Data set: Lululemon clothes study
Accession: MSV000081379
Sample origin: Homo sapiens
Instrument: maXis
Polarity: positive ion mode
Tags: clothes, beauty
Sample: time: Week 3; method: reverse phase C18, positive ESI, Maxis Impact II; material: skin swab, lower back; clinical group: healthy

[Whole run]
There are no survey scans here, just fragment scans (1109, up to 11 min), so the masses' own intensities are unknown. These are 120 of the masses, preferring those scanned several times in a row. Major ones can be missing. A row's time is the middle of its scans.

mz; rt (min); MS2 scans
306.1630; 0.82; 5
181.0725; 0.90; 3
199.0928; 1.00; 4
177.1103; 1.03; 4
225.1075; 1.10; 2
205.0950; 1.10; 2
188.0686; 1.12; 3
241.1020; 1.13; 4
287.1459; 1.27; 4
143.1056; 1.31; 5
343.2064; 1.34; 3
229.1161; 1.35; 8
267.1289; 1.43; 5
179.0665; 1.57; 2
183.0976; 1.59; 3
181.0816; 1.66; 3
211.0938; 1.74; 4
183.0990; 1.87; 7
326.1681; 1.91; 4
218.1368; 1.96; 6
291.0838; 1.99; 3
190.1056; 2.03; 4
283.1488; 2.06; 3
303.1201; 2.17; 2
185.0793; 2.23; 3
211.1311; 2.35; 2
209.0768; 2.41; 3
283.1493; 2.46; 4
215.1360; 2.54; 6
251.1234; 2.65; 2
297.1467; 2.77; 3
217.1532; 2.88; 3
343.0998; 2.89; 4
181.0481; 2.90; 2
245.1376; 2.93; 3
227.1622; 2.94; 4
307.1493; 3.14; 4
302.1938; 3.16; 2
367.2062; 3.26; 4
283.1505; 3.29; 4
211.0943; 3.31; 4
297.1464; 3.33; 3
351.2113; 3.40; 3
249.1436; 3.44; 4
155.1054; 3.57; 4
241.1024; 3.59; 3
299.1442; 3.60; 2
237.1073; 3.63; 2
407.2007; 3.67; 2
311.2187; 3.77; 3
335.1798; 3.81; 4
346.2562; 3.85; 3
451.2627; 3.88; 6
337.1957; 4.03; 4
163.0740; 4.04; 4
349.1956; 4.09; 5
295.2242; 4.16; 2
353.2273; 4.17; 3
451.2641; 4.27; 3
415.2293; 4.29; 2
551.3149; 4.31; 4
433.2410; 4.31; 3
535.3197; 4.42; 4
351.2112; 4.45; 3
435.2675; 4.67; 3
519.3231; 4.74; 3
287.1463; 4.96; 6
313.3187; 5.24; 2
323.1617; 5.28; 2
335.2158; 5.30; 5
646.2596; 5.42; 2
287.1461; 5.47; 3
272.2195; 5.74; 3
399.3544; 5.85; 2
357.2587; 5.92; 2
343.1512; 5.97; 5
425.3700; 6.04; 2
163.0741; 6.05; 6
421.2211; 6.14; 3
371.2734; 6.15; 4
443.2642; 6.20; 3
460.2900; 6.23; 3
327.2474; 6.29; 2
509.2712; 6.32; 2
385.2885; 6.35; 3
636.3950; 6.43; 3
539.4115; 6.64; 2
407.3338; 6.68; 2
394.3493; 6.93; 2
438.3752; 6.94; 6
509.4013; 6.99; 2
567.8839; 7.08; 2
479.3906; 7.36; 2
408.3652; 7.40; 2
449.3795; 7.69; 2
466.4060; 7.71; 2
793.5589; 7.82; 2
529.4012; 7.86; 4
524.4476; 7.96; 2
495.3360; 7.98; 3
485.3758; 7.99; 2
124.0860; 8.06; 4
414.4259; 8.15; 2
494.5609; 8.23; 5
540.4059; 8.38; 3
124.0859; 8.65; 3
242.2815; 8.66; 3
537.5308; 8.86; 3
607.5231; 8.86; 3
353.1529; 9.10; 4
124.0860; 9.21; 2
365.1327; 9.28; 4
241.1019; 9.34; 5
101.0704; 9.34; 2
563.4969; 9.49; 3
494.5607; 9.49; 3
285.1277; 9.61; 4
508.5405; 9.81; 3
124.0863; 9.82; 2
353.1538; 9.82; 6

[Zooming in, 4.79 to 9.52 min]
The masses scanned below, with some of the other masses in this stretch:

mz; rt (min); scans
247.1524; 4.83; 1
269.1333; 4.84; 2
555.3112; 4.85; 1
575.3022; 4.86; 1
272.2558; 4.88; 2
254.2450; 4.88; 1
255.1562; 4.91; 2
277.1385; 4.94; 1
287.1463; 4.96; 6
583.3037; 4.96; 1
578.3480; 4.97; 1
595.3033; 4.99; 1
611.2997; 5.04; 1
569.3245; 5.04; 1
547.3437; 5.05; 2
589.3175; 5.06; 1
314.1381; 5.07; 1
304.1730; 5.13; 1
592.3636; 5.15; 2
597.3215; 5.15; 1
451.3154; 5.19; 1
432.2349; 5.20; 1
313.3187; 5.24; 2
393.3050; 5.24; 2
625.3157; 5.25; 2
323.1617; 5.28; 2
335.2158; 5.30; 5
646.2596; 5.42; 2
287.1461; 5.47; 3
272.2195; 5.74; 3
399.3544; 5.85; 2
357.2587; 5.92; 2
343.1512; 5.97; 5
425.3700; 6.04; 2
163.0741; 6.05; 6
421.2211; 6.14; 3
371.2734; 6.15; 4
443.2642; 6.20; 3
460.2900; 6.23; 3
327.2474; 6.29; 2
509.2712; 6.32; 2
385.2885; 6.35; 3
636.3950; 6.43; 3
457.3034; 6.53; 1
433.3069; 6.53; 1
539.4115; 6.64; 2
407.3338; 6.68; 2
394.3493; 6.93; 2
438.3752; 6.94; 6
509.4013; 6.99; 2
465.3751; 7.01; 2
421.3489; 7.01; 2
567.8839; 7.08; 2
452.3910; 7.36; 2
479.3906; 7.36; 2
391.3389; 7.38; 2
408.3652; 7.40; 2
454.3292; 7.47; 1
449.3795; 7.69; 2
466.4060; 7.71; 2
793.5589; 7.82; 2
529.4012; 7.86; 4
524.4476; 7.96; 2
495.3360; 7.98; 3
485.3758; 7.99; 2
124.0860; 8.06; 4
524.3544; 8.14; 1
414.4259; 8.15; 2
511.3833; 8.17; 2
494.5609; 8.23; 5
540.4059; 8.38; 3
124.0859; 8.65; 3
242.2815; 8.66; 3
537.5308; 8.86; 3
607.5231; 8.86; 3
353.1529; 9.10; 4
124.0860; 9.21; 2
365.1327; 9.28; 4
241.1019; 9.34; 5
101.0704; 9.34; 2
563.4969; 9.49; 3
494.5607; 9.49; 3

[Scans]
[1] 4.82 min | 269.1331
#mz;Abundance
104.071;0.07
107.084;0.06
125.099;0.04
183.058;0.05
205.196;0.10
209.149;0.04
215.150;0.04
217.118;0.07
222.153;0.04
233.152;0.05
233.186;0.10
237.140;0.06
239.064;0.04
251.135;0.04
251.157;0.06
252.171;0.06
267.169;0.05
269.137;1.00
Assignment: Best ion formula, uncertain: C12H22NaO5+. This ion alone may not settle the call.

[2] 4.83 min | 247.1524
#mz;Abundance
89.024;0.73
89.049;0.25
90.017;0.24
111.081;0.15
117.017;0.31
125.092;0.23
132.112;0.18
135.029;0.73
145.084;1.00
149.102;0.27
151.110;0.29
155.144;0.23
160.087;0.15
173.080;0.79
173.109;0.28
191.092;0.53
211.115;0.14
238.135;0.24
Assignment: Likely formula C12H22O5 ([M+H]+, ion C12H23O5+). A better scan would help confirm this.
Structure candidates for C12H22O5 [M+H]+, most likely first:
dibutyl (s)-malate, CCCCOC(=O)CC(O)C(=O)OCCCC, p=0.15
butyl 2-(2-butoxy-2-oxoethoxy)acetate, CCCCOC(=O)COCC(=O)OCCCC, p=0.05
other, p=0.80
Peaks:
89.024 C3H5O3+
111.081 C7H11O+
117.017 C4H5O4+
135.029 C4H7O5+
145.084 C7H13O3+
151.110 C10H15O+
155.144 C10H19O+ (loss of C2H4O4)
173.080 C8H13O4+ (loss of C4H10O)
191.092 C8H15O5+ (loss of C4H8)

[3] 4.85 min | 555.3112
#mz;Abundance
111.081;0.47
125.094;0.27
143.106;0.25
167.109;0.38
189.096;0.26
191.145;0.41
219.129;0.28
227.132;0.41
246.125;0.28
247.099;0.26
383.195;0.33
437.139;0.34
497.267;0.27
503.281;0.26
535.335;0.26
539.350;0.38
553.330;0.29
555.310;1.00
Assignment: Likely formula C27H48O10 ([M+Na]+, ion C27H48NaO10+). This ion alone may not settle the call.
Peaks:
111.081 C7H11O+
125.094 C6H14NaO+
143.106 C8H15O2+
191.145 C13H19O+
247.099 C14H15O4+
383.195 C16H31O10+
497.267 C24H42NaO9+ (loss of C3H6O)
555.310 C27H48NaO10+ precursor

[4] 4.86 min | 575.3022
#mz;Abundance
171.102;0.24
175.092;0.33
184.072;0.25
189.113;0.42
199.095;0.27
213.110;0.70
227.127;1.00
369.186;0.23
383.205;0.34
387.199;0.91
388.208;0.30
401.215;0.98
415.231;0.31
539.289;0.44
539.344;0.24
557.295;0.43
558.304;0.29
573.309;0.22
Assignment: Best ion formula, uncertain: C28H47O12+.
Peaks:
171.102 C9H15O3+
189.113 C9H17O4+
199.095 C10H15O4+
213.110 C11H17O4+
227.127 C12H19O4+
383.205 C20H31O7+
387.199 C19H31O8+
401.215 C20H33O8+
415.231 C21H35O8+
539.289 C28H43O10+ (loss of 2 H2O)
557.295 C28H45O11+ (loss of H2O)

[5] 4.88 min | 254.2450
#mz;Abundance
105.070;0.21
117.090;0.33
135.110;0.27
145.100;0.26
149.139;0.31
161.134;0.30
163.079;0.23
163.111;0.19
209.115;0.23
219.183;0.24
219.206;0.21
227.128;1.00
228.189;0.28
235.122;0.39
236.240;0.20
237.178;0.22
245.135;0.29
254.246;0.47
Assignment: Precursor loses H2O + NH3 to 219.206.

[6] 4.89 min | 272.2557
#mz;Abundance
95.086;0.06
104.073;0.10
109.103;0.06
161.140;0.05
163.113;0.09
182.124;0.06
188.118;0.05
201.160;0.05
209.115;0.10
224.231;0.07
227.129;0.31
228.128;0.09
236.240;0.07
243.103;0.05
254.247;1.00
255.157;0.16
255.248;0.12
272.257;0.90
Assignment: Likely formula C16H33NO2 ([M+H]+, ion C16H34NO2+). A better scan would help confirm this.
Peaks:
95.086 C7H11+
109.103 C8H13+
236.240 C16H30N+ (loss of 2 H2O)
254.247 C16H32NO+ (loss of H2O)
272.257 C16H34NO2+ precursor

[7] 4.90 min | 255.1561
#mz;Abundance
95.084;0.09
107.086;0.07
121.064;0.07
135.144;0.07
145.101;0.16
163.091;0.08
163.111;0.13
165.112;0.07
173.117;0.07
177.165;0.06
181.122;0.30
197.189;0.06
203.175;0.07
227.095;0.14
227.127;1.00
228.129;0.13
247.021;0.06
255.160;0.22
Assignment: Likely formula C14H22O4 ([M+H]+, ion C14H23O4+). A better scan would help confirm this.
Peaks:
95.084 C7H11+
107.086 C8H11+
121.064 C8H9O+
145.101 C11H13+
163.111 C11H15O+ (loss of C3H8O3)
165.112 C7H17O4+ (loss of C7H6)
173.117 C9H17O3+ (loss of C5H6O)
177.165 C13H21+ (loss of CH2O4)
181.122 C11H17O2+ (loss of C3H6O2)
227.127 C12H19O4+ (loss of C2H4)
255.160 C14H23O4+ precursor

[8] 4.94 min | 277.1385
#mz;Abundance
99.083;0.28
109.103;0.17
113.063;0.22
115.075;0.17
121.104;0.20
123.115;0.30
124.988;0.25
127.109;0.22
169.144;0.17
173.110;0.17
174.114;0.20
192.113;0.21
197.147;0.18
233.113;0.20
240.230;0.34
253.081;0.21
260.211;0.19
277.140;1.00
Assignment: Comes out with scan 7, and together they fit one molecule, C14H22O4, as [M+H]+ there and [M+Na]+ here. The ion is then C14H22NaO4+.

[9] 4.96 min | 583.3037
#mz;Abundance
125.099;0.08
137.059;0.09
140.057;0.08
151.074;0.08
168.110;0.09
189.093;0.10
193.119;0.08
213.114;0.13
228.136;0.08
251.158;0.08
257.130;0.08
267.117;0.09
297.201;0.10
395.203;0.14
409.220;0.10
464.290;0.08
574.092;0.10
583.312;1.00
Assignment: Best ion formula, uncertain: C28H48NaO11+.
Peaks:
189.093 C12H13O2+
193.119 C10H18NaO2+
213.114 C11H17O4+
297.201 C15H30NaO4+
583.312 C28H48NaO11+ precursor

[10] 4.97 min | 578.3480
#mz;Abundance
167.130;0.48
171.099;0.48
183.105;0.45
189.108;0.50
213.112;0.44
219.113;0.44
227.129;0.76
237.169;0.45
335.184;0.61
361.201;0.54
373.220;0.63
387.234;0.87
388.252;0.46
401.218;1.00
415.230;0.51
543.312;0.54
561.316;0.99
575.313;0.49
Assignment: Best ion formula, uncertain: C28H52NO11+. A better scan would help confirm this.
Peaks:
213.112 C11H17O4+
227.129 C12H19O4+
237.169 C11H25O5+
373.220 C19H33O7+
387.234 C20H35O7+
401.218 C20H33O8+
415.230 C21H35O8+
543.312 C28H47O10+ (loss of H2O + NH3)

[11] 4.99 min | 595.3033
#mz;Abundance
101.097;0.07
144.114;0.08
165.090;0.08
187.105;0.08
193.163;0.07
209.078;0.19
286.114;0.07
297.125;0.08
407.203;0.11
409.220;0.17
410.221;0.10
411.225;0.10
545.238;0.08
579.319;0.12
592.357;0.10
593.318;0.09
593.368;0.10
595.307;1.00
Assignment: Best ion formula, uncertain: C29H48NaO11+. This ion alone may not settle the call.
Peaks:
101.097 C6H13O+
209.078 C9H14NaO4+
411.225 C18H35O10+
595.307 C29H48NaO11+ precursor

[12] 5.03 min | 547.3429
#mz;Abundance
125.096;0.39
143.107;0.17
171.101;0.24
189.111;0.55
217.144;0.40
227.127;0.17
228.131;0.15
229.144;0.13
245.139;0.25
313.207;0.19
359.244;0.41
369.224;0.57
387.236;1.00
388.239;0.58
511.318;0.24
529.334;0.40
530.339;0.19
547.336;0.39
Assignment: Best ion formula, uncertain: C28H51O10+.
Peaks:
125.096 C8H13O+
143.107 C8H15O2+
171.101 C9H15O3+
189.111 C9H17O4+
217.144 C11H21O4+
227.127 C12H19O4+
229.144 C12H21O4+
245.139 C12H21O5+
359.244 C19H35O6+
369.224 C20H33O6+
387.236 C20H35O7+
529.334 C28H49O9+ (loss of H2O)

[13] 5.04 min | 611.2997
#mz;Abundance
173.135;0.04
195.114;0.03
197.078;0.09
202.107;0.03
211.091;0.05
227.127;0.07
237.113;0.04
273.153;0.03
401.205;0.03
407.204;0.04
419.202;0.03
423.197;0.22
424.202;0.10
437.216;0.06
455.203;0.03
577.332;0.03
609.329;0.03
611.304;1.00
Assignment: Best ion formula, uncertain: C29H48NaO12+.
Peaks:
197.078 C8H14NaO4+
237.113 C13H17O4+
401.205 C16H33O11+
419.202 C21H32NaO7+
455.203 C26H31O7+
611.304 C29H48NaO12+ precursor

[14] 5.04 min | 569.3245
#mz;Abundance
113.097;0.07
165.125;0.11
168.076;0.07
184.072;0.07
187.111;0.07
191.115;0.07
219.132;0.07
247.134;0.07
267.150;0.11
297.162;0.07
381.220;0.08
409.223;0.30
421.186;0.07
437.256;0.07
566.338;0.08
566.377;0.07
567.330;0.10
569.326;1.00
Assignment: Best ion formula, uncertain: C28H50NaO10+.
Peaks:
113.097 C7H13O+
165.125 C9H18NaO+
247.134 C15H19O3+
381.220 C19H34NaO6+
409.223 C20H34NaO7+
437.256 C22H38NaO7+
569.326 C28H50NaO10+ precursor

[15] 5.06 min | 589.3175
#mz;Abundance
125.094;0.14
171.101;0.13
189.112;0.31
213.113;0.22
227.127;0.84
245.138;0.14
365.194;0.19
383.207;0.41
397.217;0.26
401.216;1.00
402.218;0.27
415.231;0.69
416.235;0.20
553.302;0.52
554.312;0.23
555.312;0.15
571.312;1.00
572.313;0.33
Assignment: Best ion formula, uncertain: C29H49O12+.
Peaks:
171.101 C9H15O3+
189.112 C9H17O4+
213.113 C11H17O4+
227.127 C12H19O4+
245.138 C12H21O5+
365.194 C20H29O6+
383.207 C20H31O7+
401.216 C20H33O8+
415.231 C21H35O8+
553.302 C29H45O10+ (loss of 2 H2O)
571.312 C29H47O11+ (loss of H2O)

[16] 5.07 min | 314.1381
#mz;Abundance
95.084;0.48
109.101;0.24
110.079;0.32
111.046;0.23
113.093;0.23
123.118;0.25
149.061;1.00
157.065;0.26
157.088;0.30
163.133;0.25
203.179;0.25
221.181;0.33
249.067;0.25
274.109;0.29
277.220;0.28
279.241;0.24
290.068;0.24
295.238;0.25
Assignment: Best ion formula, uncertain: C18H20NO4+. Some main peaks are unassigned, so the spectrum may be mixed.

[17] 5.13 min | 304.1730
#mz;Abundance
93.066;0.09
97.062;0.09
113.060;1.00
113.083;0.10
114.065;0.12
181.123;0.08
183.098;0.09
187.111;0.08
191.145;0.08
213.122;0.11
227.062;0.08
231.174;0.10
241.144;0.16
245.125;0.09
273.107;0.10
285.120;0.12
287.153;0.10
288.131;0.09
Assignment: Best ion formula, uncertain: C14H26NO6+. A better scan would help confirm this.
Structure candidates for C14H22O6 [M+NH4]+, most likely first:
C=C(C)C(=O)OCCOCCOCCOC(=O)C(=C)C, p=0.22
other, p=0.78
Peaks:
113.060 C6H9O2+
181.123 C11H17O2+
187.111 C13H15O+
191.145 C13H19O+
241.144 C13H21O4+ (loss of CH5NO2)

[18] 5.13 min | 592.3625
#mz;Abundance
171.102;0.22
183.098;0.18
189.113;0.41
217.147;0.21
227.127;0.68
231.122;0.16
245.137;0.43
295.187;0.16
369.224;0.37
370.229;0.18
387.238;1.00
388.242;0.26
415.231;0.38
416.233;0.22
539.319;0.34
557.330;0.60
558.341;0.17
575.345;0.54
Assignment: Best ion formula, uncertain: C29H54NO11+. A better scan would help confirm this.
Peaks:
171.102 C9H15O3+
189.113 C9H17O4+
227.127 C12H19O4+
231.122 C11H19O5+
245.137 C12H21O5+
369.224 C20H33O6+
387.238 C20H35O7+
415.231 C21H35O8+
416.233 C20H34NO8+
539.319 C29H47O9+ (loss of 2 H2O + NH3)
557.330 C29H49O10+ (loss of H2O + NH3)
575.345 C29H51O11+ (loss of NH3)

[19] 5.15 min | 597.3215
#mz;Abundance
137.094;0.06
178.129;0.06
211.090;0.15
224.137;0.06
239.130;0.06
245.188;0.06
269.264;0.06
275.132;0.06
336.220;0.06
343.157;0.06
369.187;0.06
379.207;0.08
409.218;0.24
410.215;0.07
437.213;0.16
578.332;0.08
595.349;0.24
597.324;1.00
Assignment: The ion is C29H50NaO11+. This ion alone may not settle the call.
Peaks:
137.094 C7H14NaO+
239.130 C13H19O4+
343.157 C13H27O10+
379.207 C19H32NaO6+
437.213 C21H34NaO8+
597.324 C29H50NaO11+ precursor

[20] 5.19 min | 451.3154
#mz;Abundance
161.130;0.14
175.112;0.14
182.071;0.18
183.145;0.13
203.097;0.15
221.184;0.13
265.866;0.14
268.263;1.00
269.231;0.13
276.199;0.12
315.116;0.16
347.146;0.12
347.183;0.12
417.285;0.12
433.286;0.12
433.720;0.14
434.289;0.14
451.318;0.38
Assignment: Best ion formula, uncertain: C22H47N2O5S+. A better scan would help confirm this.
Structure candidates for C22H46N2O5S [M+H]+, most likely first:
CCCCCCCCCCCCCC(=O)NCCC[N+](C)(C)CC(O)CS(=O)(=O)[O-], p=0.32
other, p=0.68
Peaks:
161.130 C7H17N2O2+
175.112 C12H15O+
221.184 C10H25N2O3+
268.263 C17H34NO+
269.231 C17H33S+
276.199 C14H30NO2S+
434.289 C22H44NO5S+ (loss of NH3)
451.318 C22H47N2O5S+ precursor

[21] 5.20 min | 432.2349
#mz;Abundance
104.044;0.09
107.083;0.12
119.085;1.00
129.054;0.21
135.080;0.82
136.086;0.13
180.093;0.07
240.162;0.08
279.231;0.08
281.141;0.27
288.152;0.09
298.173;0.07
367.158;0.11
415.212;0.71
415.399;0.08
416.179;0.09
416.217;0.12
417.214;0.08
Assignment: Best ion formula, uncertain: C24H34NO6+.
Peaks:
119.085 C9H11+
129.054 C6H9O3+
135.080 C9H11O+
240.162 C13H22NO3+
279.231 C18H31O2+
281.141 C15H21O5+
415.212 C24H31O6+ (loss of NH3)

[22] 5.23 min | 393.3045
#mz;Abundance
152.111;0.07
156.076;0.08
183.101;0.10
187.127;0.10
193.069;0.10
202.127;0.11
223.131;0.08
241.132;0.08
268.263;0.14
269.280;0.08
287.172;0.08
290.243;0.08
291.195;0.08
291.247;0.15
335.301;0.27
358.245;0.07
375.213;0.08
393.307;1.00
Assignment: Best ion formula, uncertain: C21H42N2NaO3+. A better scan would help confirm this.

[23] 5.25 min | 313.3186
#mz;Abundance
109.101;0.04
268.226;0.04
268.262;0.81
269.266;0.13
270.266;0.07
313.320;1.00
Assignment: Likely formula C19H40N2O ([M+H]+, ion C19H41N2O+). A better scan would help confirm this.
Peaks:
109.101 C8H13+
268.262 C17H34NO+ (loss of C2H7N)
313.320 C19H41N2O+ precursor

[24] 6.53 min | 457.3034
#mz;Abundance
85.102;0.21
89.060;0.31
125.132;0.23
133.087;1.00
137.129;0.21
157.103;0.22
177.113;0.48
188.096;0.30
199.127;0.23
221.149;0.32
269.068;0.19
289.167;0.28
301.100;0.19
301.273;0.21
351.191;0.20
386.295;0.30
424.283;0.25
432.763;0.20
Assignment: Low-mass fragments fit 125.132 C9H17+, 89.060 C4H9O2+, 85.102 C6H13+.

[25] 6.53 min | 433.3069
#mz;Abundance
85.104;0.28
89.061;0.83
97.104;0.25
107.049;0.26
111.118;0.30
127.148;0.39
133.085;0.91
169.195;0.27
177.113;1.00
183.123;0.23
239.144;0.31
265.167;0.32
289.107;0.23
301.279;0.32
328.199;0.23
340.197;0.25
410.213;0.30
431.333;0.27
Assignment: Low-mass fragments fit 169.195 C12H25+, 127.148 C9H19+, 111.118 C8H15+, 89.061 C4H9O2+.

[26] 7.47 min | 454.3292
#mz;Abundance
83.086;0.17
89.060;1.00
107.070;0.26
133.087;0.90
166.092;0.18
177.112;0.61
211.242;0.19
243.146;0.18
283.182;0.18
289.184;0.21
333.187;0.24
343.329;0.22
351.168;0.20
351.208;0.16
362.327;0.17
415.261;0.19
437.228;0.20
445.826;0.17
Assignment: Low-mass fragments fit 107.070 C4H11O3+, 89.060 C4H9O2+, 83.086 C6H11+.

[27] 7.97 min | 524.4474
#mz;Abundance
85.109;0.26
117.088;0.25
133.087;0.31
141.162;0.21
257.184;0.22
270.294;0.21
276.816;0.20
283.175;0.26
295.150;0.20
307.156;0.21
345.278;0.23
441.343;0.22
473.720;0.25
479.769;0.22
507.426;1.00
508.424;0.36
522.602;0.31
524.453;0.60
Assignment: Precursor loses NH3 to 507.426. Low-mass fragments fit 141.162 C10H21+.

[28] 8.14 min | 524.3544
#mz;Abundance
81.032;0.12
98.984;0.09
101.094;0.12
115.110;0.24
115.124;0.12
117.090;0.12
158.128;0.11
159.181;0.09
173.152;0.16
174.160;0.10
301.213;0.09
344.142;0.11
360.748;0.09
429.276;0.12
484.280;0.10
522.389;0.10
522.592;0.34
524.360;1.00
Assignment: Low-mass fragments fit 174.160 C8H20N3O+, 115.124 C6H15N2+.

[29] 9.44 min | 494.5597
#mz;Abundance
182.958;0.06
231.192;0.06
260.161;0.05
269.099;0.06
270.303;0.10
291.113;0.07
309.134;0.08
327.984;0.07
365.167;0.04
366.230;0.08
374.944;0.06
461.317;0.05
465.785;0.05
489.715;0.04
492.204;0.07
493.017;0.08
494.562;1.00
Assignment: Best ion formula, uncertain: C34H72N+. A better scan would help confirm this.

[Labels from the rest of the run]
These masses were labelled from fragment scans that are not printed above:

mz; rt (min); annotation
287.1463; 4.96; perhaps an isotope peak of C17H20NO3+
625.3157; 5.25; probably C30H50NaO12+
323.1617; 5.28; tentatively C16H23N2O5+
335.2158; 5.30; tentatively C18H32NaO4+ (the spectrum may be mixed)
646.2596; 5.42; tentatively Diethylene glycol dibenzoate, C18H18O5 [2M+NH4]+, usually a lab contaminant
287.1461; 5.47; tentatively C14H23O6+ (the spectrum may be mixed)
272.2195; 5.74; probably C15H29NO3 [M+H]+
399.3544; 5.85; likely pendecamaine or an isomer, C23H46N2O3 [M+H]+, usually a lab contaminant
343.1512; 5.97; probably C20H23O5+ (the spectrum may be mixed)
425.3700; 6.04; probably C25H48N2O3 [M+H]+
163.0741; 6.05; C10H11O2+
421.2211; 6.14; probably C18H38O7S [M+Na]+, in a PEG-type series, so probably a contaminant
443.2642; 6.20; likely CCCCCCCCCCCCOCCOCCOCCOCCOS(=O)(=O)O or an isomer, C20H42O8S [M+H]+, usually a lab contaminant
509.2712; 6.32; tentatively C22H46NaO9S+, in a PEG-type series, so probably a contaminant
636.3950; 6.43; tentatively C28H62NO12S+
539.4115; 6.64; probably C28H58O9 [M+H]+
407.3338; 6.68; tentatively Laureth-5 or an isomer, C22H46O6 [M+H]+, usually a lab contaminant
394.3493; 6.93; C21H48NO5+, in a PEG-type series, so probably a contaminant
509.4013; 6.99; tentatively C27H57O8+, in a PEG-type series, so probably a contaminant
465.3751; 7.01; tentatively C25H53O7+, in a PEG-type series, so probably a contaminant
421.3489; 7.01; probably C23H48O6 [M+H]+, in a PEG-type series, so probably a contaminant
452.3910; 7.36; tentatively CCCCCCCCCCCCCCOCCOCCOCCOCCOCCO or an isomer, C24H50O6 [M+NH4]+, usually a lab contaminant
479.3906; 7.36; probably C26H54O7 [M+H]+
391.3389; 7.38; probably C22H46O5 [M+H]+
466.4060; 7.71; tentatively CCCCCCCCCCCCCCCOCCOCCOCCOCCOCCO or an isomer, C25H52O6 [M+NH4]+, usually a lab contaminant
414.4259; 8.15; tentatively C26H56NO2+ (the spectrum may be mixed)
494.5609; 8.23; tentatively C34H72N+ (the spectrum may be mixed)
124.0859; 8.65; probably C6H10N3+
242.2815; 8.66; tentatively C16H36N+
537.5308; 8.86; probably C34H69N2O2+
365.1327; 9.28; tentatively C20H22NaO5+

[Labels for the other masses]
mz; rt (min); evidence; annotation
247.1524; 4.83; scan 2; probably C12H22O5 [M+H]+
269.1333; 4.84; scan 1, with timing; probably [M+Na]+ of the molecule that gives 247.1524 (C12H22O5)
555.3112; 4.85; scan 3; probably C27H48O10 [M+Na]+
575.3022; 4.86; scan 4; tentatively C28H47O12+
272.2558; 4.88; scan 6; probably C16H33NO2 [M+H]+
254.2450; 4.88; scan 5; no label
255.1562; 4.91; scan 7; probably C14H22O4 [M+H]+
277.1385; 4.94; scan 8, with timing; probably [M+Na]+ of the molecule that gives 255.1562 (C14H22O4)
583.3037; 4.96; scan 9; tentatively C28H48NaO11+
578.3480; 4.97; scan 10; tentatively C28H52NO11+
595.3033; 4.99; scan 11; tentatively C29H48NaO11+
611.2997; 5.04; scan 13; tentatively C29H48NaO12+
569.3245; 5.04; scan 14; tentatively C28H50NaO10+
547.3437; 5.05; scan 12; tentatively C28H51O10+
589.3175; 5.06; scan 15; tentatively C29H49O12+
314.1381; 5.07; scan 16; tentatively C18H20NO4+ (the spectrum may be mixed)
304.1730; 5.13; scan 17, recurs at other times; tentatively C14H26NO6+ (perhaps background, or a peak's tail)
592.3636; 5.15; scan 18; tentatively C29H54NO11+
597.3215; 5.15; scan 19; probably C29H50NaO11+
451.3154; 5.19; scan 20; tentatively C22H47N2O5S+
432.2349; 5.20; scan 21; tentatively C24H34NO6+
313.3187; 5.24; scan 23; probably C19H40N2O [M+H]+
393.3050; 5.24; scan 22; tentatively C21H42N2NaO3+
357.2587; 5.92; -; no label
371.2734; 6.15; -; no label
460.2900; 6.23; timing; probably [M+NH4]+ of the molecule that gives 443.2642 (likely CCCCCCCCCCCCOCCOCCOCCOCCOS(=O)(=O)O or an isomer), usually a lab contaminant
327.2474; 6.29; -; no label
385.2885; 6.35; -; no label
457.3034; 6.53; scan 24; no label
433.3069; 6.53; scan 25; no label
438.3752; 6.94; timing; probably [M+NH4]+ of the molecule that gives 421.3489 (C23H48O6), in a PEG-type series, so probably a contaminant
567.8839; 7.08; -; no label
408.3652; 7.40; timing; probably [M+NH4]+ of the molecule that gives 391.3389 (C22H46O5)
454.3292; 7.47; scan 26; no label
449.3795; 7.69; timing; probably [M+H]+ of the molecule that gives 466.4060 (tentatively CCCCCCCCCCCCCCCOCCOCCOCCOCCOCCO or an isomer), usually a lab contaminant
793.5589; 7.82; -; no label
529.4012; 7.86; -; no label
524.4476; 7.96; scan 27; no label
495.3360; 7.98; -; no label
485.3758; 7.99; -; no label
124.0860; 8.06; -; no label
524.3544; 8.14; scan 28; no label
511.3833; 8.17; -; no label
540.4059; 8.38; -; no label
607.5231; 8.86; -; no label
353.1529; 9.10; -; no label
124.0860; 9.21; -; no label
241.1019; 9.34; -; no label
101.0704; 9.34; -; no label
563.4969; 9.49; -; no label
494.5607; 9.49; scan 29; tentatively C34H72N+

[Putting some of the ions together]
- At 4.83 min, 2 masses probably come from one molecule, C12H22O5: 247.1524 [M+H]+ and 269.1333 [M+Na]+.
- At 4.91 min, 2 masses probably come from one molecule, C14H22O4: 255.1562 [M+H]+ and 277.1385 [M+Na]+.
- At 6.20 min, 2 masses probably come from one molecule, likely CCCCCCCCCCCCOCCOCCOCCOCCOS(=O)(=O)O or an isomer (C20H42O8S), usually a lab contaminant: 443.2642 [M+H]+ and 460.2900 [M+NH4]+.
- At 7.01 min, 2 masses probably come from one molecule, C23H48O6, in a PEG-type series, so probably a contaminant: 421.3489 [M+H]+ and 438.3752 [M+NH4]+.
- At 7.38 min, 2 masses probably come from one molecule, C22H46O5: 391.3389 [M+H]+ and 408.3652 [M+NH4]+.
- At 7.71 min, 2 masses probably come from one molecule, tentatively CCCCCCCCCCCCCCCOCCOCCOCCOCCOCCO or an isomer (C25H52O6), usually a lab contaminant: 466.4060 [M+NH4]+ and 449.3795 [M+H]+.